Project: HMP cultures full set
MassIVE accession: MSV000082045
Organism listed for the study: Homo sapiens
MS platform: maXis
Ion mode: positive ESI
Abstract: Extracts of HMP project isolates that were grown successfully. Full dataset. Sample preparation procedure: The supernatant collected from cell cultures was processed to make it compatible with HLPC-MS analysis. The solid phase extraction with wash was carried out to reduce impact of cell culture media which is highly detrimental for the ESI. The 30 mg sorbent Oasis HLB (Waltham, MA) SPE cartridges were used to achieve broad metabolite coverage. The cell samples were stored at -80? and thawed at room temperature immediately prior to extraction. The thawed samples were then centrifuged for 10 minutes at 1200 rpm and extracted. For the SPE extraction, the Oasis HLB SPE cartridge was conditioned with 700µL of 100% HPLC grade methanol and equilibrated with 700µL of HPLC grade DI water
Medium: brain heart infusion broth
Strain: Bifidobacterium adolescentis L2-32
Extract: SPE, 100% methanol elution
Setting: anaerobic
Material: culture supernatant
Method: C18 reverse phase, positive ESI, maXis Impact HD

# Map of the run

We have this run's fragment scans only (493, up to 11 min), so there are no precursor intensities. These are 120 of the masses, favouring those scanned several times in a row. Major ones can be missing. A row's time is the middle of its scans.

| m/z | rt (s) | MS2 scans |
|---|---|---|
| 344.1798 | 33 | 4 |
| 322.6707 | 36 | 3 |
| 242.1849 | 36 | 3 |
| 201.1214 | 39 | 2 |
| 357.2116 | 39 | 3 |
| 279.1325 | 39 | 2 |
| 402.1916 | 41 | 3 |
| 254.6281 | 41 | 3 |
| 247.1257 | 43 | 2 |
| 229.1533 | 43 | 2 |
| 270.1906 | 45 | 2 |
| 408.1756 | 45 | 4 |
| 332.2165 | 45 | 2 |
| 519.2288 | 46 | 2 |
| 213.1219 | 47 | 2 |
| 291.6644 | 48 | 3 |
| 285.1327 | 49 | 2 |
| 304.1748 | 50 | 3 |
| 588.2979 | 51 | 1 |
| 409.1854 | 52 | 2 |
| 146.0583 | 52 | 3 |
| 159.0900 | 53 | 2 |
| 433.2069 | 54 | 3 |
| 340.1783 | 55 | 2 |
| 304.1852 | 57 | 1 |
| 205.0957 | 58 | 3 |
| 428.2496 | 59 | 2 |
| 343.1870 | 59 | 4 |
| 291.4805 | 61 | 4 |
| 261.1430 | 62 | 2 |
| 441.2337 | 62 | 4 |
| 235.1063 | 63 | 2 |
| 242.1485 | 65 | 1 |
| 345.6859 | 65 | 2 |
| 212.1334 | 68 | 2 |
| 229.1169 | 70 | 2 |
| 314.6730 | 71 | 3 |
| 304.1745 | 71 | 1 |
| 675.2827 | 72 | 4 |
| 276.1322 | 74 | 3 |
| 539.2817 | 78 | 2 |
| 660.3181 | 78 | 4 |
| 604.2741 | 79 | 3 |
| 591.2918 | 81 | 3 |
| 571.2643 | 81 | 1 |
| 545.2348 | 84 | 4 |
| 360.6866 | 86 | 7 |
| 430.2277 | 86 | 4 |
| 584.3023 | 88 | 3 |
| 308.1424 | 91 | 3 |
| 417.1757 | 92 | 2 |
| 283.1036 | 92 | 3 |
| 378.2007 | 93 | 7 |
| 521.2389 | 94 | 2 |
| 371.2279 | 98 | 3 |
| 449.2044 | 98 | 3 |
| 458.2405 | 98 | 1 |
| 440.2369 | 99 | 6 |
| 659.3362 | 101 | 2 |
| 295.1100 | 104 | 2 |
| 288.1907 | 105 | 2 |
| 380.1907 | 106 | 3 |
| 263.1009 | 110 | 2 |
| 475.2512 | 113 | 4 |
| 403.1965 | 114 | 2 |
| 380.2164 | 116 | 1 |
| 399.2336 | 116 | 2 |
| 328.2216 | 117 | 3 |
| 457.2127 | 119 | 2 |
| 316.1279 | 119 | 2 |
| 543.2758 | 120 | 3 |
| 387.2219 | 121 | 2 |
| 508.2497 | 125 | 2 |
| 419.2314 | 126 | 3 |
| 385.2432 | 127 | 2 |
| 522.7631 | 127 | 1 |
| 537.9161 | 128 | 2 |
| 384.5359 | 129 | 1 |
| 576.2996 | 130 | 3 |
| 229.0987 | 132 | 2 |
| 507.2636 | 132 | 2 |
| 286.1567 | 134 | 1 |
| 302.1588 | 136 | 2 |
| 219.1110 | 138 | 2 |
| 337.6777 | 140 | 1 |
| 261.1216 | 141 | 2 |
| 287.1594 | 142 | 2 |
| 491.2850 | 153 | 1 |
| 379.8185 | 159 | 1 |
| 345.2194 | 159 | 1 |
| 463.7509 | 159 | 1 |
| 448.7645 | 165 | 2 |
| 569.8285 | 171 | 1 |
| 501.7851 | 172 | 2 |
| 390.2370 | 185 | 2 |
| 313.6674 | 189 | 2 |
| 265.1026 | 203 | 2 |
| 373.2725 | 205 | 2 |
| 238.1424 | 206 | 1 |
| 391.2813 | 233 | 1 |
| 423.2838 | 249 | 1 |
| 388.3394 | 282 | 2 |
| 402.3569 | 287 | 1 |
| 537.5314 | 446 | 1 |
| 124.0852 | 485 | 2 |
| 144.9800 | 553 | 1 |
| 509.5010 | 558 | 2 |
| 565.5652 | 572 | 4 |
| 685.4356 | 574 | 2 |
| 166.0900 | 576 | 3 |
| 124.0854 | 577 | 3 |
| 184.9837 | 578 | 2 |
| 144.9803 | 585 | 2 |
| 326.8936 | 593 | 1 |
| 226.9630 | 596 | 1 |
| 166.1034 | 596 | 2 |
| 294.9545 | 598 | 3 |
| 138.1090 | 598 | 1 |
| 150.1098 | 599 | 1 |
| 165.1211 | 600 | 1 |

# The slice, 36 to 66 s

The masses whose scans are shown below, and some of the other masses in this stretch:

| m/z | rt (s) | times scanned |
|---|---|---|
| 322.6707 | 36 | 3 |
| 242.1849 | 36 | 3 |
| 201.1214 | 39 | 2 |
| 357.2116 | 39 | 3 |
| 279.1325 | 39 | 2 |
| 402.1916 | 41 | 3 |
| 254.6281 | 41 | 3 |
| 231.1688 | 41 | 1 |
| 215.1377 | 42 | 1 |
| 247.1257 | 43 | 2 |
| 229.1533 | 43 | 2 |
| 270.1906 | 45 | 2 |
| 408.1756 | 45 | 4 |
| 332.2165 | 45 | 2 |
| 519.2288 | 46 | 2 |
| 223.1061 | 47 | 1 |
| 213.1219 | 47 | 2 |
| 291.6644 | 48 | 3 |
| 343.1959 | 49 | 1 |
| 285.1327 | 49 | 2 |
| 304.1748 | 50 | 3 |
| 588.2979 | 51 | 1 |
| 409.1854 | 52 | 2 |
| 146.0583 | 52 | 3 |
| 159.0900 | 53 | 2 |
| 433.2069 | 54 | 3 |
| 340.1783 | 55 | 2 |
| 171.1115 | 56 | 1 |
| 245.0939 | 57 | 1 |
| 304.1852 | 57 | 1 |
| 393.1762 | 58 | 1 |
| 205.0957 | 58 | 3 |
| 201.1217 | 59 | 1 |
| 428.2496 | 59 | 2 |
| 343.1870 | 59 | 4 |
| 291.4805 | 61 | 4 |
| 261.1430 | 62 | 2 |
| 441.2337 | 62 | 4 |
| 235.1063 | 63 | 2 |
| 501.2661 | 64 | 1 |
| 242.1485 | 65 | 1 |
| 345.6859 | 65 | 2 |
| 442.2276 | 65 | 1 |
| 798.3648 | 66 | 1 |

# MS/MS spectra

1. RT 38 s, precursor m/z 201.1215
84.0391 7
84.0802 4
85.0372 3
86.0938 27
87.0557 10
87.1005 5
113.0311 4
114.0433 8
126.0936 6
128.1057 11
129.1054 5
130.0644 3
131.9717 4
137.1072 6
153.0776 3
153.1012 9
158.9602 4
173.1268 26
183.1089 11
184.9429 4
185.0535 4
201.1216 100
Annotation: Ion formula C9H17N2O3+; adduct and structure open. This scan alone may not settle the call.

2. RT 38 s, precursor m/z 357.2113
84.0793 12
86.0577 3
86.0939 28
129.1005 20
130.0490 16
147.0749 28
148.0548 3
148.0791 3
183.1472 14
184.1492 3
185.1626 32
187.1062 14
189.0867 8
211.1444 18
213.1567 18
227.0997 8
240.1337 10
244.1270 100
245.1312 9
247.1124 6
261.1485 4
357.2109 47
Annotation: [M+H]+ of C16H28N4O5; a weak lead is Ile-Pro-Gln, CCC(C)C(N)C(=O)N1CCCC1C(=O)NC(CCC(N)=O)C(=O)O or something close to it. (p = 0.50).
Possible structures for C16H28N4O5 [M+H]+ (probability):
7% Ile-Pro-Gln, CCC(C)C(N)C(=O)N1CCCC1C(=O)NC(CCC(N)=O)C(=O)O
6% Leu-Pro-Gln, CC(C)CC(N)C(=O)N1CCCC1C(=O)NC(CCC(N)=O)C(=O)O
87% not listed
Annotated peaks:
357.2109 precursor
244.1270 C10H18N3O4+
240.1337 C11H18N3O3+
211.1444 C11H19N2O2+
189.0867 C7H13N2O4+
187.1062 C8H15N2O3+
147.0749 C5H11N2O3+
130.0490 C5H8NO3+
84.0793 C5H10N+

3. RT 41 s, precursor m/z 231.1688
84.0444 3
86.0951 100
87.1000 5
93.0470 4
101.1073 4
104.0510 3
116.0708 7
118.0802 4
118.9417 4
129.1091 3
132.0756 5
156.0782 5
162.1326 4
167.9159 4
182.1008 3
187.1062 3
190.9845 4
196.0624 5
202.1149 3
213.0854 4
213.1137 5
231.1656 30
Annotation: Likely ValylIsoleucine, CCC(C)C(NC(=O)C(N)C(C)C)C(=O)O or a close isomer (C11H22N2O3, [M+H]+). (p = 0.71). Likely class: Carboxylic acids and derivatives. This scan alone may not settle the call.
Annotated peaks:
116.0708 C5H10NO2+
101.1073 C5H13N2+
86.0951 C5H12N+

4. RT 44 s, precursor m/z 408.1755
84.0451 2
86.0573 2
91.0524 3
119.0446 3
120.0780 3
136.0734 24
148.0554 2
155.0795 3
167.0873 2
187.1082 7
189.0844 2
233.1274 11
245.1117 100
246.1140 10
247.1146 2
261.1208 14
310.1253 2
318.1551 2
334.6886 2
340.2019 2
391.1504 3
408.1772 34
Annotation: Likely Tyr-Pro-Glu, NC(Cc1ccc(O)cc1)C(=O)N1CCCC1C(=O)NC(CCC(=O)O)C(=O)O or a close isomer (C19H25N3O7, [M+H]+). (p = 0.74). Likely class: Polypeptides.
Annotated peaks:
408.1772 precursor
261.1208 C14H17N2O3+
245.1117 C10H17N2O5+
233.1274 C13H17N2O2+
187.1082 C8H15N2O3+

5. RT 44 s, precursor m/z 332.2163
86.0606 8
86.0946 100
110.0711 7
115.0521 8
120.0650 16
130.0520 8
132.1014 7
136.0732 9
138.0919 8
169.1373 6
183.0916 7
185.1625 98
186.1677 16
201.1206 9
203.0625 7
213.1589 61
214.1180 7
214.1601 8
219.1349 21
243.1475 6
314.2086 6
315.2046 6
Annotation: C15H30N3O5+; most likely C15H29N3O5 as [M+H]+. No structure assigned.

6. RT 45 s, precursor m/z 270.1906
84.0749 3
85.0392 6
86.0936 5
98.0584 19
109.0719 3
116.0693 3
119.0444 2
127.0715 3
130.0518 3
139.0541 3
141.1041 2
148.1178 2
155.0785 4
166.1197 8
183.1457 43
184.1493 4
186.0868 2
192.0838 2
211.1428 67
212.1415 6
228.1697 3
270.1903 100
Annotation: C12H24N5O2+; most likely C12H23N5O2 as [M+H]+. No structure assigned. (p = 0.71). Likely class: Carboxylic acids and derivatives.
Possible structures for C12H23N5O2 [M+H]+ (probability):
15% cyclo(L-Leu-Arg), CC(C)CC1NC(=O)C(CCCNC(=N)N)NC1=O
85% not listed
Annotated peaks:
270.1903 precursor
228.1697 C11H22N3O2+
211.1428 C11H19N2O2+
166.1197 C8H14N4+•
116.0693 C5H10NO2+
85.0392 C3H5N2O+

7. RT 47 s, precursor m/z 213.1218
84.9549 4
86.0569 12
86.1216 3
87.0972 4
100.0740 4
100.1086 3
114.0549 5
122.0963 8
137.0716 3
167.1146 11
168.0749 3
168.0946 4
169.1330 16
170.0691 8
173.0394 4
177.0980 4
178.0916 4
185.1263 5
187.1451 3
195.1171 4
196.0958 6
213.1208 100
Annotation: Precursor loses NH3 to 196.0958, CO to 185.1263. Fragments with one fitting formula: 122.0963 C8H12N+, 114.0549 C5H8NO2+.

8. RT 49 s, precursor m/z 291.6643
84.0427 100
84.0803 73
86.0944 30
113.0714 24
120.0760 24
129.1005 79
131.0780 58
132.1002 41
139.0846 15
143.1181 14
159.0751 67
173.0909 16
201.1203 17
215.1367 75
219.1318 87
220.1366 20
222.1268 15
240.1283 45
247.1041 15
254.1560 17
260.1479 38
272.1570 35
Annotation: Fragments with one fitting formula: 84.0803 C5H10N+. Often a marker: 84.0803 (lysine or pipecolate immonium); isomers are possible.

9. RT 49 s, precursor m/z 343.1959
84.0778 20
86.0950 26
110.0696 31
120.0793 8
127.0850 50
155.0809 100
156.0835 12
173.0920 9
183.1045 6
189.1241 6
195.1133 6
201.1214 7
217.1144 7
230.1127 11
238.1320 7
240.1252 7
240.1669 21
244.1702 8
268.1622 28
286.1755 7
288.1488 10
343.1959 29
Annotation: C15H27N4O5+; most likely C15H26N4O5 as [M+H]+. No structure assigned. This scan alone may not settle the call. (p = 0.72).
Annotated peaks:
343.1959 precursor
286.1755 C13H24N3O4+
230.1127 C9H16N3O4+
201.1214 C9H17N2O3+
195.1133 C10H15N2O2+
189.1241 C8H17N2O3+
173.0920 C7H13N2O3+
155.0809 C7H11N2O2+
127.0850 C6H11N2O+
120.0793 C8H10N+
86.0950 C5H12N+

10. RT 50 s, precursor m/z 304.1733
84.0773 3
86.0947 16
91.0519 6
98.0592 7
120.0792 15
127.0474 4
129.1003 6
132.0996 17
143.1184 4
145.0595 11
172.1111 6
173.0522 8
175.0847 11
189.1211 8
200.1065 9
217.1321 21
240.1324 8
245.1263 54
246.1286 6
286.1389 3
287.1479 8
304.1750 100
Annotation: Fragments with one fitting formula: 143.1184 C7H15N2O+.

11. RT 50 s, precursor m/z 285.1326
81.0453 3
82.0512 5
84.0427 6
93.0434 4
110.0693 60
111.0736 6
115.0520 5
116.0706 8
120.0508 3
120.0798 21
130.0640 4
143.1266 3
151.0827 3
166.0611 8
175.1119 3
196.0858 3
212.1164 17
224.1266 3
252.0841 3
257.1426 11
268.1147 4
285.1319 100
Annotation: Ion formula probably C15H17N4O2+. This scan alone may not settle the call.

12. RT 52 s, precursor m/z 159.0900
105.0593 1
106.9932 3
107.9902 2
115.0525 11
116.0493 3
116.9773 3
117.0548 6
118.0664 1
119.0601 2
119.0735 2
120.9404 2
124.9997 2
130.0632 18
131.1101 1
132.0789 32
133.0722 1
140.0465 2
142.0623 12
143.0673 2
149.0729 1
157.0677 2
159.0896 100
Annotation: Tentative formulas, best first: C8H12N2Na+ 0.15. Precursor loses NH3 to 142.0623, HCN to 132.0789. Fragments with one fitting formula: 117.0548 C5H9O3+, 116.0493 C8H6N+.

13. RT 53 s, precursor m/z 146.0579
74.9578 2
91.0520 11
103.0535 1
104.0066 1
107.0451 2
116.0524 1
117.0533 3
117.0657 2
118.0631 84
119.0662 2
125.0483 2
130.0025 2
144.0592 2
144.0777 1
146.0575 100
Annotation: C7H9NNaO+; most likely C7H9NO as [M+Na]+. No structure assigned. This scan alone may not settle the call. (p = 0.70).
Possible structures for C7H9NO [M+Na]+ (probability):
10% 4-(Methylamino)phenol, CNc1ccc(O)cc1
90% not listed
Annotated peaks:
146.0575 precursor
118.0631 C6H9NNa+

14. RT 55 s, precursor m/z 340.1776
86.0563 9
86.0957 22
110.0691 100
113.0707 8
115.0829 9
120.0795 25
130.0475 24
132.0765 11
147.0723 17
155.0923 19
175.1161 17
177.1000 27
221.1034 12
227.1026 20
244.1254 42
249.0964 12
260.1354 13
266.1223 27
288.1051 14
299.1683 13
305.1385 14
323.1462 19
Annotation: Ion formula probably C18H22N5O2+. This scan alone may not settle the call. Much of the strong signal is not assigned to this ion.

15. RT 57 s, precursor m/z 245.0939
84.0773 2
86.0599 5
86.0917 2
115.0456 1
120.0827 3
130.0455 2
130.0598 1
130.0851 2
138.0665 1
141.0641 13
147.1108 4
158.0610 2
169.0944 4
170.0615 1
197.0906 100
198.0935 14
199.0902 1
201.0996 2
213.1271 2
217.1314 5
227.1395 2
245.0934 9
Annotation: [M+H]+ of C10H16N2O3S; a weak lead is CSCCC1NC(=O)C2CC(O)CN2C1=O or something close to it. (p = 0.61). Likely class: Carboxylic acids and derivatives.
Annotated peaks:
245.0934 precursor
197.0906 C9H13N2O3+
86.0599 C4H8NO+

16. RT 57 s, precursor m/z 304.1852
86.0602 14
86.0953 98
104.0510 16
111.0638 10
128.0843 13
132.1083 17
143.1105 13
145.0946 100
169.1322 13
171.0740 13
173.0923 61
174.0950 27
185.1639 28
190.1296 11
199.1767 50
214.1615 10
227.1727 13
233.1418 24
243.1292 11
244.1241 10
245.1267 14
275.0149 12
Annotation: Ion formula C13H26N3O5+; adduct and structure open. This scan alone may not settle the call.

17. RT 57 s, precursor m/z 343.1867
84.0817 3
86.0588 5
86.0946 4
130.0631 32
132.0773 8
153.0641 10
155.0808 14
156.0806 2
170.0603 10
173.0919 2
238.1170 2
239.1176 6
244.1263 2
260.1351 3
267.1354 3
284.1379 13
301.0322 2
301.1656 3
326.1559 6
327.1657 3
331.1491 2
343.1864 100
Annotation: Ion formula C17H23N6O2+; adduct and structure open. (p = 0.98). Likely class: Indoles and derivatives. This scan alone may not settle the call.
Annotated peaks:
343.1864 precursor
301.1656 C16H21N4O2+
284.1379 C16H18N3O2+
267.1354 C14H15N6+
239.1176 C15H15N2O+
170.0603 C11H8NO+
156.0806 C11H10N+
155.0808 C7H11N2O2+
153.0641 C5H7N5O+•
132.0773 C4H10N3O2+
86.0588 C4H8NO+
84.0817 C5H10N+

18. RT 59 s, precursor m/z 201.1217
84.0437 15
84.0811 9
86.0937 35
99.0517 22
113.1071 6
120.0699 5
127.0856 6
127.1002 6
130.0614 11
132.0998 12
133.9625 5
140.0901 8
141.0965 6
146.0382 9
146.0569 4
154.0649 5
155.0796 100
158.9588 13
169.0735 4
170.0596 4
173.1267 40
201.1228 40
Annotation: Ion formula C9H17N2O3+; adduct and structure open. This scan alone may not settle the call. Much of the strong signal is not assigned to this ion.

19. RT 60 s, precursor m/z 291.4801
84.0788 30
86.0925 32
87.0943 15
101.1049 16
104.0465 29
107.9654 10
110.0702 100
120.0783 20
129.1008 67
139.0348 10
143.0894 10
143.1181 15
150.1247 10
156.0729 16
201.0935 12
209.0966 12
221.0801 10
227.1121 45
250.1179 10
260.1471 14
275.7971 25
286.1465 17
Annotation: Unassigned.

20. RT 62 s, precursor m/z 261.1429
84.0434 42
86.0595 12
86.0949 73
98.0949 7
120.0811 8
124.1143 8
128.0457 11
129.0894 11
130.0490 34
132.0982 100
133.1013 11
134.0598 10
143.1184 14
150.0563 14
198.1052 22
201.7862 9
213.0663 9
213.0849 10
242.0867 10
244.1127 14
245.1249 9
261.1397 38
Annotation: Ion formula probably C11H21N2O5+.

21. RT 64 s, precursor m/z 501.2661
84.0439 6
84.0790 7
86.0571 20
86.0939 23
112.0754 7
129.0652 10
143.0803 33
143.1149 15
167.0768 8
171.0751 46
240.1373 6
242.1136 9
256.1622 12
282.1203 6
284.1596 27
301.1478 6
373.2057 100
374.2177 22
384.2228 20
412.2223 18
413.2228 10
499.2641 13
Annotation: C21H37N6O8+; most likely C21H36N6O8 as [M+H]+. No structure assigned. (p = 0.77).
Annotated peaks:
384.2228 C17H30N5O5+
284.1596 C13H22N3O4+
256.1622 C7H22N5O5+
242.1136 C10H16N3O4+
240.1373 C16H18NO+
171.0751 C7H11N2O3+
143.0803 C6H11N2O2+
129.0652 C5H9N2O2+
112.0754 C6H10NO+
84.0439 C4H6NO+

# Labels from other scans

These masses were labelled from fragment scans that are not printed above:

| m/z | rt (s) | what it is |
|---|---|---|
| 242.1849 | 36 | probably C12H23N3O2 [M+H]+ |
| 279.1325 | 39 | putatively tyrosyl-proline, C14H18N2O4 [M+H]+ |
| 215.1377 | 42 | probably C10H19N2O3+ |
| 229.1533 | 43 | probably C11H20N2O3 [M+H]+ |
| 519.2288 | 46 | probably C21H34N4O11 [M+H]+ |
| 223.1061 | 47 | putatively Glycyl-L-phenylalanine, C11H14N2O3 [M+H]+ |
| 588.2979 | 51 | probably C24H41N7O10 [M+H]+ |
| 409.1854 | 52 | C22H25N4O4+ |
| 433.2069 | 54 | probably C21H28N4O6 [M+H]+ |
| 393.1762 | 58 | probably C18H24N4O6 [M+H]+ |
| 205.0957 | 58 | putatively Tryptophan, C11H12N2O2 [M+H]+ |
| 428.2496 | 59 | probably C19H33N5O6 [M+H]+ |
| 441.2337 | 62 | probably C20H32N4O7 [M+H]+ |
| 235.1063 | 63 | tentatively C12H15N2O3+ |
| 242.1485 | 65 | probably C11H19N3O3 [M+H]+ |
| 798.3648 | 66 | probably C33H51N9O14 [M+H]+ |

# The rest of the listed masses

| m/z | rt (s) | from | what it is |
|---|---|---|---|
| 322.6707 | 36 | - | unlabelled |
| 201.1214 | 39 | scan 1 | probably C9H17N2O3+ |
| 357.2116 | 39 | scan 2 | tentatively Ile-Pro-Gln or an isomer, C16H28N4O5 [M+H]+ |
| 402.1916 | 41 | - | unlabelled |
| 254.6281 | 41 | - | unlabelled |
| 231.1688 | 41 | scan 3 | likely ValylIsoleucine or an isomer, C11H22N2O3 [M+H]+ |
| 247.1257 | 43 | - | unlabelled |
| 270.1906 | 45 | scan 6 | probably C12H23N5O2 [M+H]+ |
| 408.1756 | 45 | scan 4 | likely Tyr-Pro-Glu or an isomer, C19H25N3O7 [M+H]+ |
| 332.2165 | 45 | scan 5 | probably C15H29N3O5 [M+H]+ |
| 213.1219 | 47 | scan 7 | unlabelled |
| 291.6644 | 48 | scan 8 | unlabelled |
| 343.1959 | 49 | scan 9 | probably C15H26N4O5 [M+H]+ |
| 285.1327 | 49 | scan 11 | tentatively C15H17N4O2+ |
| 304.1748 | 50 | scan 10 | unlabelled |
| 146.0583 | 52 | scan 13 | probably C7H9NO [M+Na]+ |
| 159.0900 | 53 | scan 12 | unlabelled |
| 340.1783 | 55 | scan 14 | tentatively C18H22N5O2+ (the spectrum may be mixed) |
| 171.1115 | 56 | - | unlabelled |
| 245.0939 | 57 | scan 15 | tentatively CSCCC1NC(=O)C2CC(O)CN2C1=O or an isomer, C10H16N2O3S [M+H]+ |
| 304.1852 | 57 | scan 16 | probably C13H26N3O5+ |
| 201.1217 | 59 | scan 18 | probably C9H17N2O3+ (the spectrum may be mixed) |
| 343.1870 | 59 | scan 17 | probably C17H23N6O2+ |
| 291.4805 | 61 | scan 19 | unlabelled |
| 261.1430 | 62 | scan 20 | tentatively C11H21N2O5+ |
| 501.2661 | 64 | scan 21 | probably C21H36N6O8 [M+H]+ |
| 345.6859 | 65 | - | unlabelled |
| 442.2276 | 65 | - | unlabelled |